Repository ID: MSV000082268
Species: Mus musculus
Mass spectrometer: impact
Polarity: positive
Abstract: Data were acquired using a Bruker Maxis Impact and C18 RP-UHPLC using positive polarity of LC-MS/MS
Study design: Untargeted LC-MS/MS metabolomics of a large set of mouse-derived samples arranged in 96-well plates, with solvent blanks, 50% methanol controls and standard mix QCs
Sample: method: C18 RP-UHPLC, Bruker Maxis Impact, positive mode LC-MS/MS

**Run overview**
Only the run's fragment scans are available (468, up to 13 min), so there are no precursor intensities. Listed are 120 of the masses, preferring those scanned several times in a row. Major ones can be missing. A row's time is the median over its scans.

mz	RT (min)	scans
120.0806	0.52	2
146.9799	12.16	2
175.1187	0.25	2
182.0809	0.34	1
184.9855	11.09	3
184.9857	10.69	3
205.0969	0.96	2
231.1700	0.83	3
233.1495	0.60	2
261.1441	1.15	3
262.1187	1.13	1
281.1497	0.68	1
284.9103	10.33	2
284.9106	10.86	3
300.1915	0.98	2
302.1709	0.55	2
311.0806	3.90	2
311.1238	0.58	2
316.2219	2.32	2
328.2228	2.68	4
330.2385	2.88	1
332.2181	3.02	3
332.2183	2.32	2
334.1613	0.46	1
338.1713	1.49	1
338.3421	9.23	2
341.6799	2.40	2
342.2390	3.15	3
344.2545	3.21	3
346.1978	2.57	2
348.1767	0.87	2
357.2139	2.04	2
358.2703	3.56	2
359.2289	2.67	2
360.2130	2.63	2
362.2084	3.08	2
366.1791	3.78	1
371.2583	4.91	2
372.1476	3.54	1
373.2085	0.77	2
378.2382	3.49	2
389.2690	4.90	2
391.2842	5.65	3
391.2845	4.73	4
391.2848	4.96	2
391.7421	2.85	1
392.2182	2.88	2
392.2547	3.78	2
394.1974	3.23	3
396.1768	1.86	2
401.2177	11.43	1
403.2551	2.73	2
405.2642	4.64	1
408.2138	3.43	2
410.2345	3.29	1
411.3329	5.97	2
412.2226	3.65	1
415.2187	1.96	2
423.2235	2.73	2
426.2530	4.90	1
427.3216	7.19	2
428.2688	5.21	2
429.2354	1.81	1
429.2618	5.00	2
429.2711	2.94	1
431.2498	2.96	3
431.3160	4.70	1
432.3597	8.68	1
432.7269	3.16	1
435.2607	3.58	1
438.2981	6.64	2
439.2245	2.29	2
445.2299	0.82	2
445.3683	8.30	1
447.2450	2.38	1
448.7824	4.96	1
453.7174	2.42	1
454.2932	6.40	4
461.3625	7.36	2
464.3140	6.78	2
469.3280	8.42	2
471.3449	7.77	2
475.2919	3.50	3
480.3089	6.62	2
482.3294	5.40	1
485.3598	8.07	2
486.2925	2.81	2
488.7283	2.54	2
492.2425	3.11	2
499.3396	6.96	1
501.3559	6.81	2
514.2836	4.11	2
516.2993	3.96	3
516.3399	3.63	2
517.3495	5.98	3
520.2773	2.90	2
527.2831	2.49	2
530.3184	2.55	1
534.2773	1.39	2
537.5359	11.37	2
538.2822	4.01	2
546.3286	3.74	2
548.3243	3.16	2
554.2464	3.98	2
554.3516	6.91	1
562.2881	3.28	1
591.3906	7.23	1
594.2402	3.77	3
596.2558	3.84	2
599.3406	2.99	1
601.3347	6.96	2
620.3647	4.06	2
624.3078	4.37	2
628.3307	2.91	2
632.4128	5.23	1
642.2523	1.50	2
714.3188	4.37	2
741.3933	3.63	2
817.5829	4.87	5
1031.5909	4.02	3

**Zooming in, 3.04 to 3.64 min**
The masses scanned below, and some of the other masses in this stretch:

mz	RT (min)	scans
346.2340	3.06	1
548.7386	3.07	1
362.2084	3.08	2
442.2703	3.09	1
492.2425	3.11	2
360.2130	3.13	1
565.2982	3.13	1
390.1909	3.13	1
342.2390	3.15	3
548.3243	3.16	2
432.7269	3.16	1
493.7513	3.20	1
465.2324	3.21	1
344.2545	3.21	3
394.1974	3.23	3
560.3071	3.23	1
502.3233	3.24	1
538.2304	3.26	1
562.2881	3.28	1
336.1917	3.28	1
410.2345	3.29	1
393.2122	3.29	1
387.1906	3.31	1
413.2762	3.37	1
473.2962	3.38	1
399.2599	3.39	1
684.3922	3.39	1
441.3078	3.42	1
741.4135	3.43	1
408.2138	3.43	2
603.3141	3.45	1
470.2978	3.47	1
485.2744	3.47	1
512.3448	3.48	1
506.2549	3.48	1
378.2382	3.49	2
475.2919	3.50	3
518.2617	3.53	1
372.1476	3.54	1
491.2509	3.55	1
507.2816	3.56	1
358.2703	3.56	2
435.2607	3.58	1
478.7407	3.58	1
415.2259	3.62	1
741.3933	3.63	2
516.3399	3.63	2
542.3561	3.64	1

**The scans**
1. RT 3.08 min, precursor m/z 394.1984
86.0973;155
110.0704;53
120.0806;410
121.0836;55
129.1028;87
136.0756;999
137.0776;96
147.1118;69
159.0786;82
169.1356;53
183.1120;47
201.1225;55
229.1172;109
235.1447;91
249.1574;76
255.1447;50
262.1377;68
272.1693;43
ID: C19H28N3O6+; most likely C19H27N3O6 as [M+H]+. No structure assigned.
Annotated peaks:
  86.0973 = C5H12N+
  110.0704 = C5H8N3+
  129.1028 = C6H13N2O+
  136.0756 = C8H10NO+
  147.1118 = C6H15N2O2+
  183.1120 = C9H15N2O2+
  201.1225 = C9H17N2O3+
  229.1172 = C10H17N2O4+
  235.1447 = C13H19N2O2+
Possible structures for C19H27N3O6 [M+H]+ (probability):
  Phe-Glu-Val, CC(C)C(NC(=O)C(CCC(=O)O)NC(=O)C(N)Cc1ccccc1)C(=O)O (15%)
  Glu-Phe-Val, CC(C)C(NC(=O)C(Cc1ccccc1)NC(=O)C(N)CCC(=O)O)C(=O)O (6%)
  something else (79%)

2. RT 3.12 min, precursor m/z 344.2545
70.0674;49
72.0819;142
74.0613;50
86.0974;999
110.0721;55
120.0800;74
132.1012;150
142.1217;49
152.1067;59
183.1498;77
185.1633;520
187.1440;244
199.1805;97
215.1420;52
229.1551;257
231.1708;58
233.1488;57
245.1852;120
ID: C17H34N3O4+; most likely C17H33N3O4 as [M+H]+. No structure assigned.

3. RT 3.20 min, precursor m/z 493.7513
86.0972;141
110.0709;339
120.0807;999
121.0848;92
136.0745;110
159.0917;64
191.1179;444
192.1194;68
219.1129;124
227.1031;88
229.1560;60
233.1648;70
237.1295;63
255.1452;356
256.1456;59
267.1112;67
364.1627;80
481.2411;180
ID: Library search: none. No confident formula. Small ions: 159.0917 C10H11N2+, 110.0709 C5H8N3+. Often a marker: 110.0709 (histidine immonium); isomers are possible.

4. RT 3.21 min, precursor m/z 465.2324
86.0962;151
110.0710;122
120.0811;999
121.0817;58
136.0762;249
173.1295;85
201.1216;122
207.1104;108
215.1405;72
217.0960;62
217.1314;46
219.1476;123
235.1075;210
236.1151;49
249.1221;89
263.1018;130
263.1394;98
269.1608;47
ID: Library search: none. No confident formula. Small ions: 110.0710 C5H8N3+, 86.0962 C5H12N+. Often a marker: 86.0962 (leucine or isoleucine immonium); isomers are possible.

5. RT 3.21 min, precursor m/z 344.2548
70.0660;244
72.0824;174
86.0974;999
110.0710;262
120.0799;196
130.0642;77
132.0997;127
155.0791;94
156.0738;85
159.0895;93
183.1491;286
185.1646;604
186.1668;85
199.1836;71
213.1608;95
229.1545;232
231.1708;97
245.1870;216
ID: C17H34N3O4+; most likely C17H33N3O4 as [M+H]+. No structure assigned. This scan alone may not settle the call.
Annotated peaks:
  70.0660 = C4H8N+
  110.0710 = C5H8N3+
  130.0642 = C9H8N+
  183.1491 = C10H19N2O+
  185.1646 = C10H21N2O+
  229.1545 = C11H21N2O3+
  231.1708 = C11H23N2O3+
Possible structures for C17H33N3O4 [M+H]+ (probability):
  Leu-Val-Ile, CCC(C)C(NC(=O)C(NC(=O)C(N)CC(C)C)C(C)C)C(=O)O (15%)
  Ile-Val-Leu, CCC(C)C(N)C(=O)NC(C(=O)NC(CC(C)C)C(=O)O)C(C)C (5%)
  Leu-Val-Leu, CC(C)CC(N)C(=O)NC(C(=O)NC(CC(C)C)C(=O)O)C(C)C (4%)
  Val-Ile-Ile, CCC(C)C(NC(=O)C(NC(=O)C(N)C(C)C)C(C)CC)C(=O)O (4%)
  something else (72%)

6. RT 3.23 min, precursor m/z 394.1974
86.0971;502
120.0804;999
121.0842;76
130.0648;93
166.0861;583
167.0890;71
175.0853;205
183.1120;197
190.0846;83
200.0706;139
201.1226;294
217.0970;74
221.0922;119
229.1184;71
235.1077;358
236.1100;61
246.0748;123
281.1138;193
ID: C19H28N3O6+; most likely C19H27N3O6 as [M+H]+. No structure assigned.
Annotated peaks:
  86.0971 = C5H12N+
  130.0648 = C9H8N+
  166.0861 = C9H12NO2+
  183.1120 = C9H15N2O2+
  200.0706 = C12H10NO2+
  201.1226 = C9H17N2O3+
  217.0970 = C12H13N2O2+
  221.0922 = C11H13N2O3+
  229.1184 = C10H17N2O4+
  235.1077 = C12H15N2O3+
  246.0748 = C13H12NO4+
  281.1138 = C13H17N2O5+

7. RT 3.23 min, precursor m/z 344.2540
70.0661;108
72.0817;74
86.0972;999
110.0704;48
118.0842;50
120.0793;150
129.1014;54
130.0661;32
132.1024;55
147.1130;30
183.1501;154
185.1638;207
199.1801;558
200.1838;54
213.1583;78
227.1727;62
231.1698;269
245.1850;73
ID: The ion is C17H34N3O4+. This scan alone may not settle the call.
Annotated peaks:
  86.0972 = C5H12N+
  110.0704 = C5H8N3+
  129.1014 = C6H13N2O+
  132.1024 = C6H14NO2+
  185.1638 = C10H21N2O+
  199.1801 = C11H23N2O+
  231.1698 = C11H23N2O3+
  245.1850 = C12H25N2O3+ (loss of C5H9NO)
Possible structures for C17H33N3O4 [M+H]+ (probability):
  Leu-Val-Ile, CCC(C)C(NC(=O)C(NC(=O)C(N)CC(C)C)C(C)C)C(=O)O (15%)
  Ile-Val-Leu, CCC(C)C(N)C(=O)NC(C(=O)NC(CC(C)C)C(=O)O)C(C)C (5%)
  Leu-Val-Leu, CC(C)CC(N)C(=O)NC(C(=O)NC(CC(C)C)C(=O)O)C(C)C (4%)
  Val-Ile-Ile, CCC(C)C(NC(=O)C(NC(=O)C(N)C(C)C)C(C)CC)C(=O)O (4%)
  something else (72%)

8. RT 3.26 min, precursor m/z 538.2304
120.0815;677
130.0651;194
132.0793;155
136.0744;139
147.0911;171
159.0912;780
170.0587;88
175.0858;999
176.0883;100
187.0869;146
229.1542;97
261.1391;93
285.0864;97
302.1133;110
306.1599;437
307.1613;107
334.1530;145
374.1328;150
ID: Tentative composition C27H32N5O7+. Likely class: Polypeptides.
Annotated peaks:
  130.0651 = C9H8N+
  136.0744 = C6H8N4+•
  147.0911 = C9H11N2+
  159.0912 = C10H11N2+
  175.0858 = C10H11N2O+
  187.0869 = C11H11N2O+
  229.1542 = C11H21N2O3+
  261.1391 = C18H17N2+
  285.0864 = C15H13N2O4+
  302.1133 = C15H16N3O4+
  306.1599 = C19H20N3O+

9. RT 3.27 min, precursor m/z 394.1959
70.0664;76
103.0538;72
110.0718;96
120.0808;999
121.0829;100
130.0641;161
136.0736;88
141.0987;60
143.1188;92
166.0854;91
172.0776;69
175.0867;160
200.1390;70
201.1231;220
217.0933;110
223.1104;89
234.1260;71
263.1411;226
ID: C19H28N3O6+; most likely C19H27N3O6 as [M+H]+. No structure assigned.
Annotated peaks:
  103.0538 = C8H7+
  110.0718 = C5H8N3+
  130.0641 = C9H8N+
  166.0854 = C9H12NO2+
  175.0867 = C10H11N2O+
  200.1390 = C9H18N3O2+
  201.1231 = C9H17N2O3+
  263.1411 = C17H17N3+•
Possible structures for C19H27N3O6 [M+H]+ (probability):
  Asp-Phe-Ile, CCC(C)C(NC(=O)C(Cc1ccccc1)NC(=O)C(N)CC(=O)O)C(=O)O (8%)
  Asp-Phe-Leu, CC(C)CC(NC(=O)C(Cc1ccccc1)NC(=O)C(N)CC(=O)O)C(=O)O (6%)
  something else (86%)

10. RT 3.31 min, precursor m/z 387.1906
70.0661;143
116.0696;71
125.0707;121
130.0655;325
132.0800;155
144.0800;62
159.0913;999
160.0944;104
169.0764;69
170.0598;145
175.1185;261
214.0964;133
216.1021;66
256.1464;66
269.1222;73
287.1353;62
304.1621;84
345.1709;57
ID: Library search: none. No confident formula. Small ions: 159.0913 C10H11N2+, 144.0800 C10H10N+, 132.0800 C9H10N+, 130.0655 C9H8N+, 125.0707 C6H9N2O+. Often a marker: 159.0913 (tryptophan immonium), 130.0655 (indole methylene); isomers are possible.

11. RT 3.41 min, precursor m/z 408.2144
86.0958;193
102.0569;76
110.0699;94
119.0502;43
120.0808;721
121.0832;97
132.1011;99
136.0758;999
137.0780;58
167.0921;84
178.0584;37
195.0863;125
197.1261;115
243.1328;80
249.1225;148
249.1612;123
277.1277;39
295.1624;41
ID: C20H30N3O6+; most likely C20H29N3O6 as [M+H]+. No structure assigned. This scan alone may not settle the call.
Annotated peaks:
  86.0958 = C5H12N+
  132.1011 = C6H14NO2+
  136.0758 = C8H10NO+
  167.0921 = C6H15O5+
  195.0863 = C7H15O6+
  243.1328 = C11H19N2O4+
  249.1225 = C13H17N2O3+

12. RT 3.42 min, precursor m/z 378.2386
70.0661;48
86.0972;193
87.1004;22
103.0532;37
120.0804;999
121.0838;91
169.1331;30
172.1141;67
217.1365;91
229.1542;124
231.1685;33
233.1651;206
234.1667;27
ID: [M+H]+ of C20H31N3O4; a weak lead is Phe-Leu-Val, CC(C)CC(NC(=O)C(N)Cc1ccccc1)C(=O)NC(C(=O)O)C(C)C or something close to it.
Annotated peaks:
  86.0972 = C5H12N+
  229.1542 = C11H21N2O3+
  233.1651 = C14H21N2O+

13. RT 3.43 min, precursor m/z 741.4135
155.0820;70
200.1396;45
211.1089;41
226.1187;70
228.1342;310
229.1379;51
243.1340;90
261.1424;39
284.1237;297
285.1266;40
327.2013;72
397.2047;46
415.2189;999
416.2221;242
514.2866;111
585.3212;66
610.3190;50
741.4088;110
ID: Tentative composition C33H57N8O11+.
Annotated peaks:
  155.0820 = C7H11N2O2+
  200.1396 = C9H18N3O2+
  226.1187 = C10H16N3O3+
  228.1342 = C10H18N3O3+
  284.1237 = C12H18N3O5+
  514.2866 = C23H40N5O8+
  585.3212 = C21H45N8O11+
  610.3190 = C27H44N7O9+
  741.4088 = C33H57N8O11+ (precursor)

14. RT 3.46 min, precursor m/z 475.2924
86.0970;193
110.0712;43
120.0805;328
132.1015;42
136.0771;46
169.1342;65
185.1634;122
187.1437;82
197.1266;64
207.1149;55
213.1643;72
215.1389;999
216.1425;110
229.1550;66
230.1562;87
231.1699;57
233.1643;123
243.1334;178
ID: Tentative composition C25H39N4O5+.
Annotated peaks:
  86.0970 = C5H12N+
  110.0712 = C5H8N3+
  132.1015 = C6H14NO2+
  169.1342 = C9H17N2O+
  187.1437 = C9H19N2O2+
  213.1643 = C16H21+
  215.1389 = C10H19N2O3+
  229.1550 = C11H21N2O3+
  231.1699 = C11H23N2O3+
  233.1643 = C14H21N2O+
  243.1334 = C11H19N2O4+

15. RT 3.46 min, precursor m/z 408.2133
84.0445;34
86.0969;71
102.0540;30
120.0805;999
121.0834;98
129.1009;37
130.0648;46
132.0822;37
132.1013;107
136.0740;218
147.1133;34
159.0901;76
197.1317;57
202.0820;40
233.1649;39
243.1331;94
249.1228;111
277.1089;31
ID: [M+H]+ of C20H29N3O6; a weak lead is Phe-Ile-Glu, CCC(C)C(NC(=O)C(N)Cc1ccccc1)C(=O)NC(CCC(=O)O)C(=O)O or something close to it.
Annotated peaks:
  86.0969 = C5H12N+
  130.0648 = C9H8N+
  132.1013 = C6H14NO2+
  197.1317 = C15H17+
  243.1331 = C11H19N2O4+
  249.1228 = C13H17N2O3+

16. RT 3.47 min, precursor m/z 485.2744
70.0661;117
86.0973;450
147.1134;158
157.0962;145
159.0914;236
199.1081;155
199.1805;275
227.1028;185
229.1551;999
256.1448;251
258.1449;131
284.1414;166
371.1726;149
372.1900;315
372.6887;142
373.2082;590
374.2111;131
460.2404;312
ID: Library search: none. No confident formula. Small ions: 159.0914 C10H11N2+. Often a marker: 159.0914 (tryptophan immonium); isomers are possible.

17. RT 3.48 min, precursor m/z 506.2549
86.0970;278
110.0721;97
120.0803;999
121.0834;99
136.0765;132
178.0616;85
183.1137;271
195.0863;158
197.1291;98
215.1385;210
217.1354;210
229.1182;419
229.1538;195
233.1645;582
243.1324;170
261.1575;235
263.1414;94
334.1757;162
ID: Tentative composition C25H41NNaO6S+. This spectrum alone may not be enough to confirm it.
Annotated peaks:
  86.0970 = C5H12N+
  195.0863 = C7H15O6+
  334.1757 = C17H27NaO5+•

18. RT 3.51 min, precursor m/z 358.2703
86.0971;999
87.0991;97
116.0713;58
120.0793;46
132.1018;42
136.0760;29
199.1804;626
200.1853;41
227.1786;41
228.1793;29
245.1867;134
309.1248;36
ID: C18H36N3O4+; most likely C18H35N3O4 as [M+H]+. No structure assigned.
Annotated peaks:
  86.0971 = C5H12N+
  116.0713 = C5H10NO2+
  132.1018 = C6H14NO2+
  199.1804 = C11H23N2O+
  227.1786 = C17H23+
Possible structures for C18H35N3O4 [M+H]+ (probability):
  Leu-leu-leu, CC(C)CC(N)C(=O)NC(CC(C)C)C(=O)NC(CC(C)C)C(=O)O (15%)
  Ile-Ile-Ile, CCC(C)C(N)C(=O)NC(C(=O)NC(C(=O)O)C(C)CC)C(C)CC (4%)
  something else (81%)

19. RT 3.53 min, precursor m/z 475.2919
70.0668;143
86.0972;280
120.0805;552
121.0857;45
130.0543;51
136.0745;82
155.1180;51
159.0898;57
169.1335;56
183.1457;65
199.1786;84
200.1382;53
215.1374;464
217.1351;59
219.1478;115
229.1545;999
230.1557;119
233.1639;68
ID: C25H39N4O5+; most likely C25H38N4O5 as [M+H]+. No structure assigned. This scan alone may not settle the call.
Annotated peaks:
  86.0972 = C5H12N+
  155.1180 = C8H15N2O+
  169.1335 = C9H17N2O+
  200.1382 = C9H18N3O2+
  229.1545 = C11H21N2O3+
  233.1639 = C14H21N2O+

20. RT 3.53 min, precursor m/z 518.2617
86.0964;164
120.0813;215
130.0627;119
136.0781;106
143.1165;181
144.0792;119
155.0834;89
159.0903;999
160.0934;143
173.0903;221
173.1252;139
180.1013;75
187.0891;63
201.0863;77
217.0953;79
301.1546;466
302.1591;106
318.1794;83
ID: C25H36N5O7+; most likely C25H35N5O7 as [M+H]+. No structure assigned.

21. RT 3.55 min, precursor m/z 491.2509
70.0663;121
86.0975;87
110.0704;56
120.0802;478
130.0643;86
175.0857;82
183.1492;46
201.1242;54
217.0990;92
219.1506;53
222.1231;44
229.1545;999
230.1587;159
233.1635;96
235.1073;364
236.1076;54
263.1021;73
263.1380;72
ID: C24H35N4O7+; most likely C24H34N4O7 as [M+H]+. No structure assigned.
Annotated peaks:
  110.0704 = C5H8N3+
  130.0643 = C9H8N+
  175.0857 = C10H11N2O+
  183.1492 = C10H19N2O+
  222.1231 = C11H16N3O2+
  229.1545 = C11H21N2O3+
  235.1073 = C12H15N2O3+
  236.1076 = C16H14NO+
  263.1021 = C13H15N2O4+
  263.1380 = C14H19N2O3+
Possible structures for C24H34N4O7 [M+H]+ (probability):
  CCC(C)C(NC(=O)C1CCCN1C(=O)C(Cc1ccccc1)NC(=O)C(N)CC(=O)O)C(=O)O (in silico) (15%)
  CC(C)CC(NC(=O)C1CCCN1C(=O)C(Cc1ccccc1)NC(=O)C(N)CC(=O)O)C(=O)O (in silico) (6%)
  something else (79%)

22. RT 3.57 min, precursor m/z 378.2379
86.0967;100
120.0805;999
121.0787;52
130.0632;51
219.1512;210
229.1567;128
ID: C20H32N3O4+; most likely C20H31N3O4 as [M+H]+. No structure assigned.
Annotated peaks:
  86.0967 = C5H12N+
  229.1567 = C14H19N3+•
Possible structures for C20H31N3O4 [M+H]+ (probability):
  Phe-Val-Ile, CCC(C)C(NC(=O)C(NC(=O)C(N)Cc1ccccc1)C(C)C)C(=O)O (5%)
  Phe-Leu-Val, CC(C)CC(NC(=O)C(N)Cc1ccccc1)C(=O)NC(C(=O)O)C(C)C (5%)
  Phe-Ile-Val, CCC(C)C(NC(=O)C(N)Cc1ccccc1)C(=O)NC(C(=O)O)C(C)C (4%)
  something else (86%)

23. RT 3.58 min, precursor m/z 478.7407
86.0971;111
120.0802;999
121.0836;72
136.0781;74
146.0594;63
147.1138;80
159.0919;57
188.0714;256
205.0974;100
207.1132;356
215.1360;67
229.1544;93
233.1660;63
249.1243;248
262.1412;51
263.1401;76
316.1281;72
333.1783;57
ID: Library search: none. No confident formula. Small ions: 159.0919 C10H11N2+, 146.0594 C9H8NO+.

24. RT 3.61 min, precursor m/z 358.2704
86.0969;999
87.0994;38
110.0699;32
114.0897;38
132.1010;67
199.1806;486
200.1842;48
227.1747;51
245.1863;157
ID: C18H36N3O4+; most likely C18H35N3O4 as [M+H]+. No structure assigned.
Annotated peaks:
  86.0969 = C5H12N+
  132.1010 = C6H14NO2+
  199.1806 = C11H23N2O+
  227.1747 = C12H23N2O2+
  245.1863 = C12H25N2O3+
Possible structures for C18H35N3O4 [M+H]+ (probability):
  Leu-leu-leu, CC(C)CC(N)C(=O)NC(CC(C)C)C(=O)NC(CC(C)C)C(=O)O (15%)
  Ile-Ile-Ile, CCC(C)C(N)C(=O)NC(C(=O)NC(C(=O)O)C(C)CC)C(C)CC (4%)
  something else (81%)

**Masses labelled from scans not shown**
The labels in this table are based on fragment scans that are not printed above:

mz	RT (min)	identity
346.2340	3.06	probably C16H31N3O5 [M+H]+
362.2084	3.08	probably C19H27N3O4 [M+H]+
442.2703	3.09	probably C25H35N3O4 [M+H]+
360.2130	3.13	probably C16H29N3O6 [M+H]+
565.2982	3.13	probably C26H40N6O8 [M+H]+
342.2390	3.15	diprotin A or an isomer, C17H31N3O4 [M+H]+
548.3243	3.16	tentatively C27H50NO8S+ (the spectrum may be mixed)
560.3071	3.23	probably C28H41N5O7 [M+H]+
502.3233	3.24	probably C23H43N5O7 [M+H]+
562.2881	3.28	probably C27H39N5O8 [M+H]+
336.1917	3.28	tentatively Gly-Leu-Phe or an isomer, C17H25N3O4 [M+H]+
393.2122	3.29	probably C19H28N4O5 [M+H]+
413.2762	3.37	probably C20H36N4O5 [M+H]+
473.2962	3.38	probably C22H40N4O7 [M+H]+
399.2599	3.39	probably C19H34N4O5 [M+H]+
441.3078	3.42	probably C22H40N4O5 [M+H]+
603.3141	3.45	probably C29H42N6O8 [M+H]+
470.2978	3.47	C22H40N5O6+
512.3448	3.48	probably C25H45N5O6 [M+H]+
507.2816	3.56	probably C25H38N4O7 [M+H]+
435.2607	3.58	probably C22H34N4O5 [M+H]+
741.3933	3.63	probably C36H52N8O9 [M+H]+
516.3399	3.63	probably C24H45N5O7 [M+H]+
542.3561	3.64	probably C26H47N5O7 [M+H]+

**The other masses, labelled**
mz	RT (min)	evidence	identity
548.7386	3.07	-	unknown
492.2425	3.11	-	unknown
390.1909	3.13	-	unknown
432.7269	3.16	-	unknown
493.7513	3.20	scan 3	unknown
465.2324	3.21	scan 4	unknown
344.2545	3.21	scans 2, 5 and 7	probably C17H33N3O4 [M+H]+
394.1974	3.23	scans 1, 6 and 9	probably C19H27N3O6 [M+H]+
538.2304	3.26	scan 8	tentatively C27H32N5O7+
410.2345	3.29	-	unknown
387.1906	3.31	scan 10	unknown
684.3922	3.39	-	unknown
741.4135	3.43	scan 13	tentatively C33H57N8O11+
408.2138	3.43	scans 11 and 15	tentatively Phe-Ile-Glu or an isomer, C20H29N3O6 [M+H]+
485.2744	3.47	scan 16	unknown
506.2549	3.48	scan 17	tentatively C25H41NNaO6S+
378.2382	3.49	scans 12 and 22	tentatively Phe-Leu-Val or an isomer, C20H31N3O4 [M+H]+
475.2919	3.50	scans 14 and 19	probably C25H38N4O5 [M+H]+
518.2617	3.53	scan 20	probably C25H35N5O7 [M+H]+
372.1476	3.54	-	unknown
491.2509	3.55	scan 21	probably C24H34N4O7 [M+H]+
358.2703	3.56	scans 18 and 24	probably C18H35N3O4 [M+H]+
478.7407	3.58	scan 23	unknown
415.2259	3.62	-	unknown